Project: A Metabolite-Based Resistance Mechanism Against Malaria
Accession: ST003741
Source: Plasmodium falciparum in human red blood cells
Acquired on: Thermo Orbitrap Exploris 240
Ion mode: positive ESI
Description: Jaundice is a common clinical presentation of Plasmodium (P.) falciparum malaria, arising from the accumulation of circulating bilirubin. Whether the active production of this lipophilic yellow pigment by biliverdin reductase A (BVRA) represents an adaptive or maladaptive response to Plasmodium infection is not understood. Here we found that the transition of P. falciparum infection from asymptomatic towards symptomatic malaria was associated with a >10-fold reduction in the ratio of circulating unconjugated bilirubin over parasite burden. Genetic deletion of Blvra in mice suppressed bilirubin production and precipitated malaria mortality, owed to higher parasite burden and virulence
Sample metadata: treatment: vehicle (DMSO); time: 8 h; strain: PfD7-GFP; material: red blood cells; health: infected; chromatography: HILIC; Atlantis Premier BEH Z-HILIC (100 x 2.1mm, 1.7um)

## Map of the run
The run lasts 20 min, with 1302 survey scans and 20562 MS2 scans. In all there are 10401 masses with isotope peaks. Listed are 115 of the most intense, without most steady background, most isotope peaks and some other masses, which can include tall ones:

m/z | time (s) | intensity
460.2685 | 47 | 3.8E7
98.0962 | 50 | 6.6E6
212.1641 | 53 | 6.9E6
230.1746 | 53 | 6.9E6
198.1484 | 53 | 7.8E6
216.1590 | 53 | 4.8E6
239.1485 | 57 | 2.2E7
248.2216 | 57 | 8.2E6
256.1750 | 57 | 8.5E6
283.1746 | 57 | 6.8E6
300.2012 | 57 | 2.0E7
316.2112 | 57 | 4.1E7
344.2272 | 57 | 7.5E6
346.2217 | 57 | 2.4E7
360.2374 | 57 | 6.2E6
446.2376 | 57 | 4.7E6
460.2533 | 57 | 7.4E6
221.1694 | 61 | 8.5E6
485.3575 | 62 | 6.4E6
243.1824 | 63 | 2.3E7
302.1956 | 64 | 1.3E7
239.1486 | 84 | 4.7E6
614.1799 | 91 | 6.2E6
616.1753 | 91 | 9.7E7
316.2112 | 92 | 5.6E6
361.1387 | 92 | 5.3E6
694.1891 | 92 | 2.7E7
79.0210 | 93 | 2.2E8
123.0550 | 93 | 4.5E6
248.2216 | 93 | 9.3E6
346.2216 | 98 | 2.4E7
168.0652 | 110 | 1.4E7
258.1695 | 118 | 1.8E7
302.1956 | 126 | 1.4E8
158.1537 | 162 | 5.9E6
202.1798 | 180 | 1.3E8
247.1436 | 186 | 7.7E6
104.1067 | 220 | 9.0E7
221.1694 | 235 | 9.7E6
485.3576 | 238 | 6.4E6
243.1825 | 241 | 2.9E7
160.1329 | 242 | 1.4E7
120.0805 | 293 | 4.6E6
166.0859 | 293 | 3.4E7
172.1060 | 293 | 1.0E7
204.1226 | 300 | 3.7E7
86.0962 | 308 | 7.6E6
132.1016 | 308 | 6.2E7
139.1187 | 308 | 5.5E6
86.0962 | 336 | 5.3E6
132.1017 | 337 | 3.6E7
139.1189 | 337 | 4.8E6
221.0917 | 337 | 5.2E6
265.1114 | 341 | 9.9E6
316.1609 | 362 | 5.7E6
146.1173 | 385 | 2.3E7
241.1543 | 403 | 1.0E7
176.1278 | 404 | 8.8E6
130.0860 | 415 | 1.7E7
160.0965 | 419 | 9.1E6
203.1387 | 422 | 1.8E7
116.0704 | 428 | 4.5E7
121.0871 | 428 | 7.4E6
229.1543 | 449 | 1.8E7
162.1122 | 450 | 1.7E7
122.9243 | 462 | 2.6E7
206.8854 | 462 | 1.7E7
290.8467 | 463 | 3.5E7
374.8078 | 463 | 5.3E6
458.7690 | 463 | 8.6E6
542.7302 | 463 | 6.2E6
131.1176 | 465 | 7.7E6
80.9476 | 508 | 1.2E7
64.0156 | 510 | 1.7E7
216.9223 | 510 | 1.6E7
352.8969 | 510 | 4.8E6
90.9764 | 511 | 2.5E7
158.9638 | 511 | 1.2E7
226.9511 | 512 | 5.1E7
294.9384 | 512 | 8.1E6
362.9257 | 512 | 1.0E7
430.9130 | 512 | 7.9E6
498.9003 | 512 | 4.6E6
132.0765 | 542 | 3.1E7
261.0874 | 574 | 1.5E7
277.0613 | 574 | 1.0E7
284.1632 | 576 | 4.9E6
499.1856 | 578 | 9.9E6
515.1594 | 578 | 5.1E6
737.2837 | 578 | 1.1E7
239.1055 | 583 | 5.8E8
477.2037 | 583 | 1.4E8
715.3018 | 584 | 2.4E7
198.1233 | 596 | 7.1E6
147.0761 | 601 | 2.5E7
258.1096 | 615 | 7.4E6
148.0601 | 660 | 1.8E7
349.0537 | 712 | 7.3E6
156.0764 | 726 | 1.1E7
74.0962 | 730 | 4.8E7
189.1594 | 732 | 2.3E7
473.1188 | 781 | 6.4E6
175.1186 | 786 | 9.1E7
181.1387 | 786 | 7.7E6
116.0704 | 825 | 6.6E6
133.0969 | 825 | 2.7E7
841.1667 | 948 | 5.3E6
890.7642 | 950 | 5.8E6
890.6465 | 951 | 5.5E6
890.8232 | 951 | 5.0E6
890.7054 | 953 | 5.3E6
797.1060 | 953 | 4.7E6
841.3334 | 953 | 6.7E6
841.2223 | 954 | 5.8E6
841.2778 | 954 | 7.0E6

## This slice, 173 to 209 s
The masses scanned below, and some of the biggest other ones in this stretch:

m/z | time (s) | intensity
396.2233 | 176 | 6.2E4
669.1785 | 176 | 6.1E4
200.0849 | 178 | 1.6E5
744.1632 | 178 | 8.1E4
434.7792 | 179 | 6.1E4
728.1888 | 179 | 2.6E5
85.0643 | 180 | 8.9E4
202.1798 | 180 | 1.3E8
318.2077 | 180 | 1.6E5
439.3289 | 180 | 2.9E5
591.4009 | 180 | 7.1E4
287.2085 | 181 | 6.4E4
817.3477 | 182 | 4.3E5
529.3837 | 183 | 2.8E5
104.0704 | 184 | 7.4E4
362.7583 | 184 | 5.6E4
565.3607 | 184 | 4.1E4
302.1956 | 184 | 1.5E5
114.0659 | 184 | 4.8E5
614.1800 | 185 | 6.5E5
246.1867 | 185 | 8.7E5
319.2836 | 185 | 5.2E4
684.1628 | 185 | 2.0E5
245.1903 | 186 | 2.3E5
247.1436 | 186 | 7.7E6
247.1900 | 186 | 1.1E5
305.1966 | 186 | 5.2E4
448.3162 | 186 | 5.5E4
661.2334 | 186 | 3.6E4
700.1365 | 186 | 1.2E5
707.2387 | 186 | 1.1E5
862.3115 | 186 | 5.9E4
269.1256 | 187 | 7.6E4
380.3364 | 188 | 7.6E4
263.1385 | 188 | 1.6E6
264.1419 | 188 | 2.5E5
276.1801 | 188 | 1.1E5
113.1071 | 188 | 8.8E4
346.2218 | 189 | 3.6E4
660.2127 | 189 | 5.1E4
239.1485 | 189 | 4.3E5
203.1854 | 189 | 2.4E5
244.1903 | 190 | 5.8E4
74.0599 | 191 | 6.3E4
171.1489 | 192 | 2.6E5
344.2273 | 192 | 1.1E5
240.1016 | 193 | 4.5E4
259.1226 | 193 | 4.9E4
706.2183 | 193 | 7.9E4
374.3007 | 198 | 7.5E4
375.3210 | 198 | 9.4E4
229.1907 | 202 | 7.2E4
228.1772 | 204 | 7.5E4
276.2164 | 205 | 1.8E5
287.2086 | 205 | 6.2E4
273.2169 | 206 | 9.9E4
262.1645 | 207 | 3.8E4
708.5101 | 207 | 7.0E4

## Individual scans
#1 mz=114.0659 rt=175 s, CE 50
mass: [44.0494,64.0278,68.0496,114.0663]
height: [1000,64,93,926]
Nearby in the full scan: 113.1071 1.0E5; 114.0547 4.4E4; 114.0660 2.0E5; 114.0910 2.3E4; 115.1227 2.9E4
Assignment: Ion C4H8N3O+, likely [M+H]+ of C4H7N3O; structure open.
Chance of each structure for C4H7N3O [M+H]+: Creatinine, CN1CC(=O)NC1=N: 37%; not listed: 63%
Assigned peaks: 44.0494 = C2H6N+; 114.0663 = C4H8N3O+ (precursor)

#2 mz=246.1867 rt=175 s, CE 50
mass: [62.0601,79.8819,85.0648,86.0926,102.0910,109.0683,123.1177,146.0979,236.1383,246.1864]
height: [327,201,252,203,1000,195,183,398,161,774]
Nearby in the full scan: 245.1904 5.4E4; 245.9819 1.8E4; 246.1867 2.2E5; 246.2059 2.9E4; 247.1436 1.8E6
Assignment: Fragments with one fitting formula: 102.0910 C5H12NO+, 85.0648 C5H9O+, 62.0601 C2H8NO+.

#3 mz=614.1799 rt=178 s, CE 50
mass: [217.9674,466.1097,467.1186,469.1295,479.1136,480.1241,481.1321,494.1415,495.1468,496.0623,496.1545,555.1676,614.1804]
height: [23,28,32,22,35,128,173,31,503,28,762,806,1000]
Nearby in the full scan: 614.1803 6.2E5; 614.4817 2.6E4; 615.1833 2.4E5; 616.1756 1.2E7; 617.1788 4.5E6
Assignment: No annotation.

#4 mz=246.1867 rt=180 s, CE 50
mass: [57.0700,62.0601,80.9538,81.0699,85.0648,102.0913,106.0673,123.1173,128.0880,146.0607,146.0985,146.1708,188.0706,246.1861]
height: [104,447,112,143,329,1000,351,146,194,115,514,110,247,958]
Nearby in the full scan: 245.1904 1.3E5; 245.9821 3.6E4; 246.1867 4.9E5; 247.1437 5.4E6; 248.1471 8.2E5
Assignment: Fragments with one fitting formula: 102.0913 C5H12NO+, 85.0648 C5H9O+, 81.0699 C6H9+, 62.0601 C2H8NO+, 57.0700 C4H9+.

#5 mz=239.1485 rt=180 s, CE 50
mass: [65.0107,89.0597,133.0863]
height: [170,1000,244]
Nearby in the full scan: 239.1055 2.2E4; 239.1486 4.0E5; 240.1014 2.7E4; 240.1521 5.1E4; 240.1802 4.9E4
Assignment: Tentatively pentaethylene glycol, OCCOCCOCCOCCOCCO (C10H22O6, [M+H]+).
Chance of each structure for C10H22O6 [M+H]+: pentaethylene glycol, OCCOCCOCCOCCOCCO: 59%; not listed: 41%
Assigned peaks: 89.0597 = C4H9O2+; 133.0863 = C6H13O3+

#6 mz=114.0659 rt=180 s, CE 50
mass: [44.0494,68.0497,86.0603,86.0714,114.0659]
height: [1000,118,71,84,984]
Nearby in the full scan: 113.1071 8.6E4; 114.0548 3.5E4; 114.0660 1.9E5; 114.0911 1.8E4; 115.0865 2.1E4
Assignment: [M+H]+ of C4H7N3O, probably Creatinine, CN1CC(=O)NC1=N. Likely class: Carboxylic acids and derivatives.
Chance of each structure for C4H7N3O [M+H]+: Creatinine, CN1CC(=O)NC1=N: 85%; not listed: 15%
Assigned peaks: 44.0494 = C2H6N+; 86.0714 = C3H8N3+; 114.0659 = C4H8N3O+ (precursor)

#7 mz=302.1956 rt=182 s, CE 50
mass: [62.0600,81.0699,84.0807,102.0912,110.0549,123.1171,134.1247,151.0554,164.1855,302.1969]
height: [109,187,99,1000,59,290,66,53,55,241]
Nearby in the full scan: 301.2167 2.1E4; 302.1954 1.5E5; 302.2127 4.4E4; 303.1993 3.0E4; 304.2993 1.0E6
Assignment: Tentatively CC1(C)CC(OC(=O)CCC(=O)O)CC(C)(C)N1CCO or a related isomer (C15H27NO5, [M+H]+).
Chance of each structure for C15H27NO5 [M+H]+: CC1(C)CC(OC(=O)CCC(=O)O)CC(C)(C)N1CCO: 40%; not listed: 60%
Assigned peaks: 62.0600 = C2H8NO+; 81.0699 = C6H9+; 84.0807 = C5H10N+; 102.0912 = C5H12NO+; 123.1171 = C9H15+; 302.1969 = C15H28NO5+ (precursor)

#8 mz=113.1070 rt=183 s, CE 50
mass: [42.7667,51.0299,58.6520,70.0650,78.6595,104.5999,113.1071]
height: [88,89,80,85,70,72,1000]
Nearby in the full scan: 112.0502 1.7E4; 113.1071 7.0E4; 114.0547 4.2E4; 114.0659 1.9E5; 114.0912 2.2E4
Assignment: Composition C6H13N2+; not identified further. A better scan would help confirm this.

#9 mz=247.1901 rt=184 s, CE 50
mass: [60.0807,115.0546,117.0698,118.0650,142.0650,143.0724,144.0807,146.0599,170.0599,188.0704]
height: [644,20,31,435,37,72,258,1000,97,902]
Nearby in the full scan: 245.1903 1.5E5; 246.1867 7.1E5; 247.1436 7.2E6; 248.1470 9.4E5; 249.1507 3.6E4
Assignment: Fragments with one fitting formula: 144.0807 C10H10N+, 118.0650 C8H8N+, 60.0807 C3H10N+. The spectrum may be mixed.

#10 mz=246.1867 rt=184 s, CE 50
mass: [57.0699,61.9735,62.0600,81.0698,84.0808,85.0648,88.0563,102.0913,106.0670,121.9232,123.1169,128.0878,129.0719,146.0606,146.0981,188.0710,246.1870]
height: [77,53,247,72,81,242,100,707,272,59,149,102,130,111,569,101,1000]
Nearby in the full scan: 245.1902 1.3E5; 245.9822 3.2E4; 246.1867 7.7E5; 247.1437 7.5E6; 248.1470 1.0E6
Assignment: Fragments with one fitting formula: 123.1169 C9H15+, 102.0913 C5H12NO+, 85.0648 C5H9O+, 84.0808 C5H10N+, 81.0698 C6H9+, 62.0600 C2H8NO+, 57.0699 C4H9+.

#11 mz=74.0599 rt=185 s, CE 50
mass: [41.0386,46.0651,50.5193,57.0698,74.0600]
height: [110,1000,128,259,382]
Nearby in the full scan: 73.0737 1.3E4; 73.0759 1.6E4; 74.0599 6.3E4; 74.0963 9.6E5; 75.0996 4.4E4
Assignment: Ion C3H8NO+, likely [M+H]+ of C3H7NO; structure open. Likely class: Carboxylic acids and derivatives. The spectrum may be mixed.
Chance of each structure for C3H7NO [M+H]+: Dimethylformamide, CN(C)C=O: 38%; N-Methylacetamide, CNC(C)=O: 8%; Propanamide, CCC(N)=O: 4%; 2-methyloxiran-2-amine, CC1(N)CO1: 4%; not listed: 46%
Assigned peaks: 46.0651 = C2H8N+; 74.0600 = C3H8NO+ (precursor)

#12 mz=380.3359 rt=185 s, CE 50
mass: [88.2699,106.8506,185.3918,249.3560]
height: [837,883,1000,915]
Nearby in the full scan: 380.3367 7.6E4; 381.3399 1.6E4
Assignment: Best ion formula, uncertain: C20H46NO5+. A better scan would help confirm this. Much of the strong signal is not assigned to this ion.

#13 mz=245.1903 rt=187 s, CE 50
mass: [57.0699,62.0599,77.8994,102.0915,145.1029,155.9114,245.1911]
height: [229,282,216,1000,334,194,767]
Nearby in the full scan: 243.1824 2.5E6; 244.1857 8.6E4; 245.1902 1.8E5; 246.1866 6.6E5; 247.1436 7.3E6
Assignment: Fragments with one fitting formula: 57.0699 C4H9+.

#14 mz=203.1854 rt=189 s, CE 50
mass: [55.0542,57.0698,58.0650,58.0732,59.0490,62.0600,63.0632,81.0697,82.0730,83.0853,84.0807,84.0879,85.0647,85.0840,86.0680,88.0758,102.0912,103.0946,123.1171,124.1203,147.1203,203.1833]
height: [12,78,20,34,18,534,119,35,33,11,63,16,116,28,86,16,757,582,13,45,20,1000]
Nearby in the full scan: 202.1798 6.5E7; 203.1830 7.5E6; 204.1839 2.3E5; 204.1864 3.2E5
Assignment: Fragments with one fitting formula: 102.0912 C5H12NO+, 84.0807 C5H10N+, 62.0600 C2H8NO+.

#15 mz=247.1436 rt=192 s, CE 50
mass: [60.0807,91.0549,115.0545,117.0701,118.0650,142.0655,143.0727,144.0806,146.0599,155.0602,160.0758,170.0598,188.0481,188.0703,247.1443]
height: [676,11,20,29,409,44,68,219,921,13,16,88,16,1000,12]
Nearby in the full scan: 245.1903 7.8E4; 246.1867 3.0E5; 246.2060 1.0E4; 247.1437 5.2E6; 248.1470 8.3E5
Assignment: [M+H]+, C14H18N2O2, c1ccc2[nH]cc(CC(C(=O)[O-])[N+](C)(C)C)c2c1, Hypaphorine [level 2]. Compound class: Carboxylic acids and derivatives.
Assigned peaks: 60.0807 = C3H10N+ protonated trimethylamine; 91.0549 = C7H7+; 115.0545 = C9H7+; 117.0701 = C9H9+; 118.0650 = C8H8N+ (*c1c[nH]c2ccccc12); 142.0655 = C10H8N+; 144.0806 = C10H10N+; 146.0599 = C9H8NO+; 160.0758 = C10H10NO+; 170.0598 = C11H8NO+; 188.0703 = C11H10NO2+; 247.1443 = C14H19N2O2+ (precursor)

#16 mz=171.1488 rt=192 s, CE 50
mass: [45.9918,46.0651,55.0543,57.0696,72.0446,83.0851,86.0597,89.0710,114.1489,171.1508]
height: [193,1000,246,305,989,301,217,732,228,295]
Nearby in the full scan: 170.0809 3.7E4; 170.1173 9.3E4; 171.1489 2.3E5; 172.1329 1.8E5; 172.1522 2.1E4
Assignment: 3-Cyclohexyl-1,1-dimethylurea, CN(C)C(=O)NC1CCCCC1; C9H18N2O, [M+H]+. No standard was run. Likely class: Organic carbonic acids and derivatives.
Chance of each structure for C9H18N2O [M+H]+: 3-Cyclohexyl-1,1-dimethylurea, CN(C)C(=O)NC1CCCCC1: 90%; not listed: 10%
Assigned peaks: 46.0651 = C2H8N+; 55.0543 = C4H7+; 57.0696 = C4H9+; 72.0446 = C3H6NO+; 83.0851 = C6H11+ (*C1CCCCC1); 86.0597 = C4H8NO+; 89.0710 = C3H9N2O+; 171.1508 = C9H19N2O+ (precursor)

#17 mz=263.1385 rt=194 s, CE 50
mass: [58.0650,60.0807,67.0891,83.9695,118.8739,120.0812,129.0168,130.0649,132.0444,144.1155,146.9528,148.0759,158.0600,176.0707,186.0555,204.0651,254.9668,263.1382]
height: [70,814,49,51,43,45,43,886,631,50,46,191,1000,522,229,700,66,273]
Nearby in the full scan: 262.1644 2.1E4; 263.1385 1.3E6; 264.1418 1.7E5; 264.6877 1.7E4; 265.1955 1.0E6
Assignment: Composition C14H19N2O3+; not identified further.
Assigned peaks: 58.0650 = C3H8N+; 60.0807 = C3H10N+; 120.0812 = C8H10N+; 130.0649 = C9H8N+; 132.0444 = C8H6NO+; 148.0759 = C9H10NO+; 158.0600 = C10H8NO+; 176.0707 = C10H10NO2+; 186.0555 = C11H8NO2+; 204.0651 = C11H10NO3+; 263.1382 = C14H19N2O3+ (precursor)

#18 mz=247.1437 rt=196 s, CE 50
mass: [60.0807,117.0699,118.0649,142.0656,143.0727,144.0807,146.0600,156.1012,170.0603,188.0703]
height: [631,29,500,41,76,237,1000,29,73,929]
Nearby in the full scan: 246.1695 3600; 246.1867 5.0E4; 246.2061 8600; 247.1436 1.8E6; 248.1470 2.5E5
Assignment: C14H18N2O2, seen as [M+H]+. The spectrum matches Hypaphorine, C[N+](C)(C)C(Cc1c[nH]c2ccccc12)C(=O)[O-] (MSI level 2). Stereochemistry is not determined. Belongs to Carboxylic acids and derivatives.
Assigned peaks: 60.0807 = C3H10N+ protonated trimethylamine; 117.0699 = C9H9+; 118.0649 = C8H8N+ (*c1c[nH]c2ccccc12); 142.0656 = C10H8N+; 144.0807 = C10H10N+; 146.0600 = C9H8NO+; 170.0603 = C11H8NO+; 188.0703 = C11H10NO2+

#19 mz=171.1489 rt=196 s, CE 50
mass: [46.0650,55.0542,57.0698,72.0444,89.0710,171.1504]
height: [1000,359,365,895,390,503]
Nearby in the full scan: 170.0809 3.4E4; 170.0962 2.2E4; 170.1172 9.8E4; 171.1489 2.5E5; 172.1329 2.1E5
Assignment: Ion C9H19N2O+, likely [M+H]+ of C9H18N2O; structure open. Likely class: Organic carbonic acids and derivatives.
Chance of each structure for C9H18N2O [M+H]+: 3-Cyclohexyl-1,1-dimethylurea, CN(C)C(=O)NC1CCCCC1: 15%; not listed: 85%
Assigned peaks: 46.0650 = C2H8N+; 55.0542 = C4H7+; 57.0698 = C4H9+; 72.0444 = C3H6NO+; 89.0710 = C3H9N2O+; 171.1504 = C9H19N2O+ (precursor)

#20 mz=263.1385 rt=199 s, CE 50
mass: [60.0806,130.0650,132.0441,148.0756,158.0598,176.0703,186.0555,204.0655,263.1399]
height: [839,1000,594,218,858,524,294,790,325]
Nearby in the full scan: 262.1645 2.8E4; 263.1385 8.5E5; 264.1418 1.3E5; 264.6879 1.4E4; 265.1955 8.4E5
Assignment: Composition C14H19N2O3+; not identified further.
Assigned peaks: 60.0806 = C3H10N+; 130.0650 = C9H8N+; 132.0441 = C8H6NO+; 148.0756 = C9H10NO+; 158.0598 = C10H8NO+; 176.0703 = C10H10NO2+; 186.0555 = C11H8NO2+; 204.0655 = C11H10NO3+; 263.1399 = C14H19N2O3+ (precursor)

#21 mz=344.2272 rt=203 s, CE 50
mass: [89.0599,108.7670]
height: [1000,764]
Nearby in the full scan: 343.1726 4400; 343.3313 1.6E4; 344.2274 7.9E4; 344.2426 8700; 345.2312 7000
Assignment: [M+NH4]+ of C14H30O8, probably heptaethylene glycol, OCCOCCOCCOCCOCCOCCOCCO. A better scan would help confirm this.
Chance of each structure for C14H30O8 [M+NH4]+: heptaethylene glycol, OCCOCCOCCOCCOCCOCCOCCO: 88%; not listed: 12%
Assigned peaks: 89.0599 = C4H9O2+ (*CCOCCO)

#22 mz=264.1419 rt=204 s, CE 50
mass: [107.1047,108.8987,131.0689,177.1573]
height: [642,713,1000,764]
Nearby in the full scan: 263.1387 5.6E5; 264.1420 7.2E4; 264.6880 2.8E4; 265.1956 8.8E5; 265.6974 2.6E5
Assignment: Composition C14H19N2O3+; not identified further. What was isolated is the M+1 isotope of that ion.

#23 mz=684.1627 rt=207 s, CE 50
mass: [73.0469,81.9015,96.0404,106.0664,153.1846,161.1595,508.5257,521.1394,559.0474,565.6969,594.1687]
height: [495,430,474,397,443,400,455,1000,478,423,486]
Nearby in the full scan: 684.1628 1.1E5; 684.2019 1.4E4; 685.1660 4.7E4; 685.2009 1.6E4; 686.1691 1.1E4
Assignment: Likely siloxane background ion. A better scan would help confirm this.

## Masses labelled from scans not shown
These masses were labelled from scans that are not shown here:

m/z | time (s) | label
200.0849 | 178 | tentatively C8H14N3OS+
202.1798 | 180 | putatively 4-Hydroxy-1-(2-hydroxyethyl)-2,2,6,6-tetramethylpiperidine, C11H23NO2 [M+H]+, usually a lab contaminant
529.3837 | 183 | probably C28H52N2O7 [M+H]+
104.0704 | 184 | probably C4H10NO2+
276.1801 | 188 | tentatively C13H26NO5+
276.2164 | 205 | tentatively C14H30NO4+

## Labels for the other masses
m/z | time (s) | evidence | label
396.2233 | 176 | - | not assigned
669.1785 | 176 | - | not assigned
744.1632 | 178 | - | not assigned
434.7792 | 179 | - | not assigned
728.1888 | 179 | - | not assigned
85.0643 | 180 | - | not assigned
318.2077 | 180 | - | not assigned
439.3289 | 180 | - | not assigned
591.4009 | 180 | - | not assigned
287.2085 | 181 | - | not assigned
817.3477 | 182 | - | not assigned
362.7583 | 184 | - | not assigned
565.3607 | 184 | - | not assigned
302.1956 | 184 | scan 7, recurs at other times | tentatively CC1(C)CC(OC(=O)CCC(=O)O)CC(C)(C)N1CCO or an isomer, C15H27NO5 [M+H]+, usually a lab contaminant (perhaps background, or a peak's tail)
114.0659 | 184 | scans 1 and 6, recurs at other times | likely Creatinine, C4H7N3O [M+H]+ (perhaps background, or a peak's tail)
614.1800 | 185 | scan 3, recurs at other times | not assigned (perhaps background, or a peak's tail)
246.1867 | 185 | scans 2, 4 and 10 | not assigned
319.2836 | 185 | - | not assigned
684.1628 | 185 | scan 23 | probably a siloxane background ion
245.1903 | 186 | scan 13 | not assigned
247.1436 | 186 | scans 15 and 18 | putatively Hypaphorine, C14H18N2O2 [M+H]+
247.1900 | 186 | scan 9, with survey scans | probably an isotope peak of 246.1867
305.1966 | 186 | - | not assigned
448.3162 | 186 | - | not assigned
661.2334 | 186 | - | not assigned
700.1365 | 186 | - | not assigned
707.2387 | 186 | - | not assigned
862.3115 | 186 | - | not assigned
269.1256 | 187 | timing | probably [M+Na]+ of the molecule that gives 247.1436 (putatively Hypaphorine)
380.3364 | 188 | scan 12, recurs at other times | tentatively C20H46NO5+ (the spectrum may be mixed) (perhaps background, or a peak's tail)
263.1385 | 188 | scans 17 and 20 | C14H19N2O3+
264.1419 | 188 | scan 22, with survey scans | probably an isotope peak of 263.1385
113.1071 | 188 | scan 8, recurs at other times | probably C6H13N2+ (perhaps background, or a peak's tail)
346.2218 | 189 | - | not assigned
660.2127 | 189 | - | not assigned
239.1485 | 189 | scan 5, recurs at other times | tentatively pentaethylene glycol, C10H22O6 [M+H]+, usually a lab contaminant (perhaps background, or a peak's tail)
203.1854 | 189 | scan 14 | not assigned
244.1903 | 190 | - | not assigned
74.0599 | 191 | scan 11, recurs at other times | probably C3H7NO [M+H]+ (the spectrum may be mixed) (perhaps background, or a peak's tail)
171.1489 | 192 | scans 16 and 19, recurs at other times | 3-Cyclohexyl-1,1-dimethylurea, C9H18N2O [M+H]+ (perhaps background, or a peak's tail)
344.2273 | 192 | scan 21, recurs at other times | likely heptaethylene glycol, C14H30O8 [M+NH4]+, usually a lab contaminant (perhaps background, or a peak's tail)
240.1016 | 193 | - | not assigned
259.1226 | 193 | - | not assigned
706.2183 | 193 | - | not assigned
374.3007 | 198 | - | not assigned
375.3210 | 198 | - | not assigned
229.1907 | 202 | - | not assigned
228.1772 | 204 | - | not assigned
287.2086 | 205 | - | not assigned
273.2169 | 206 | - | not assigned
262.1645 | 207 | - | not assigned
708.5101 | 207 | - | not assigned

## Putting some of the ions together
- At 186 s, 2 masses probably come from one molecule, putatively Hypaphorine (C14H18N2O2): 247.1436 [M+H]+ and 269.1256 [M+Na]+.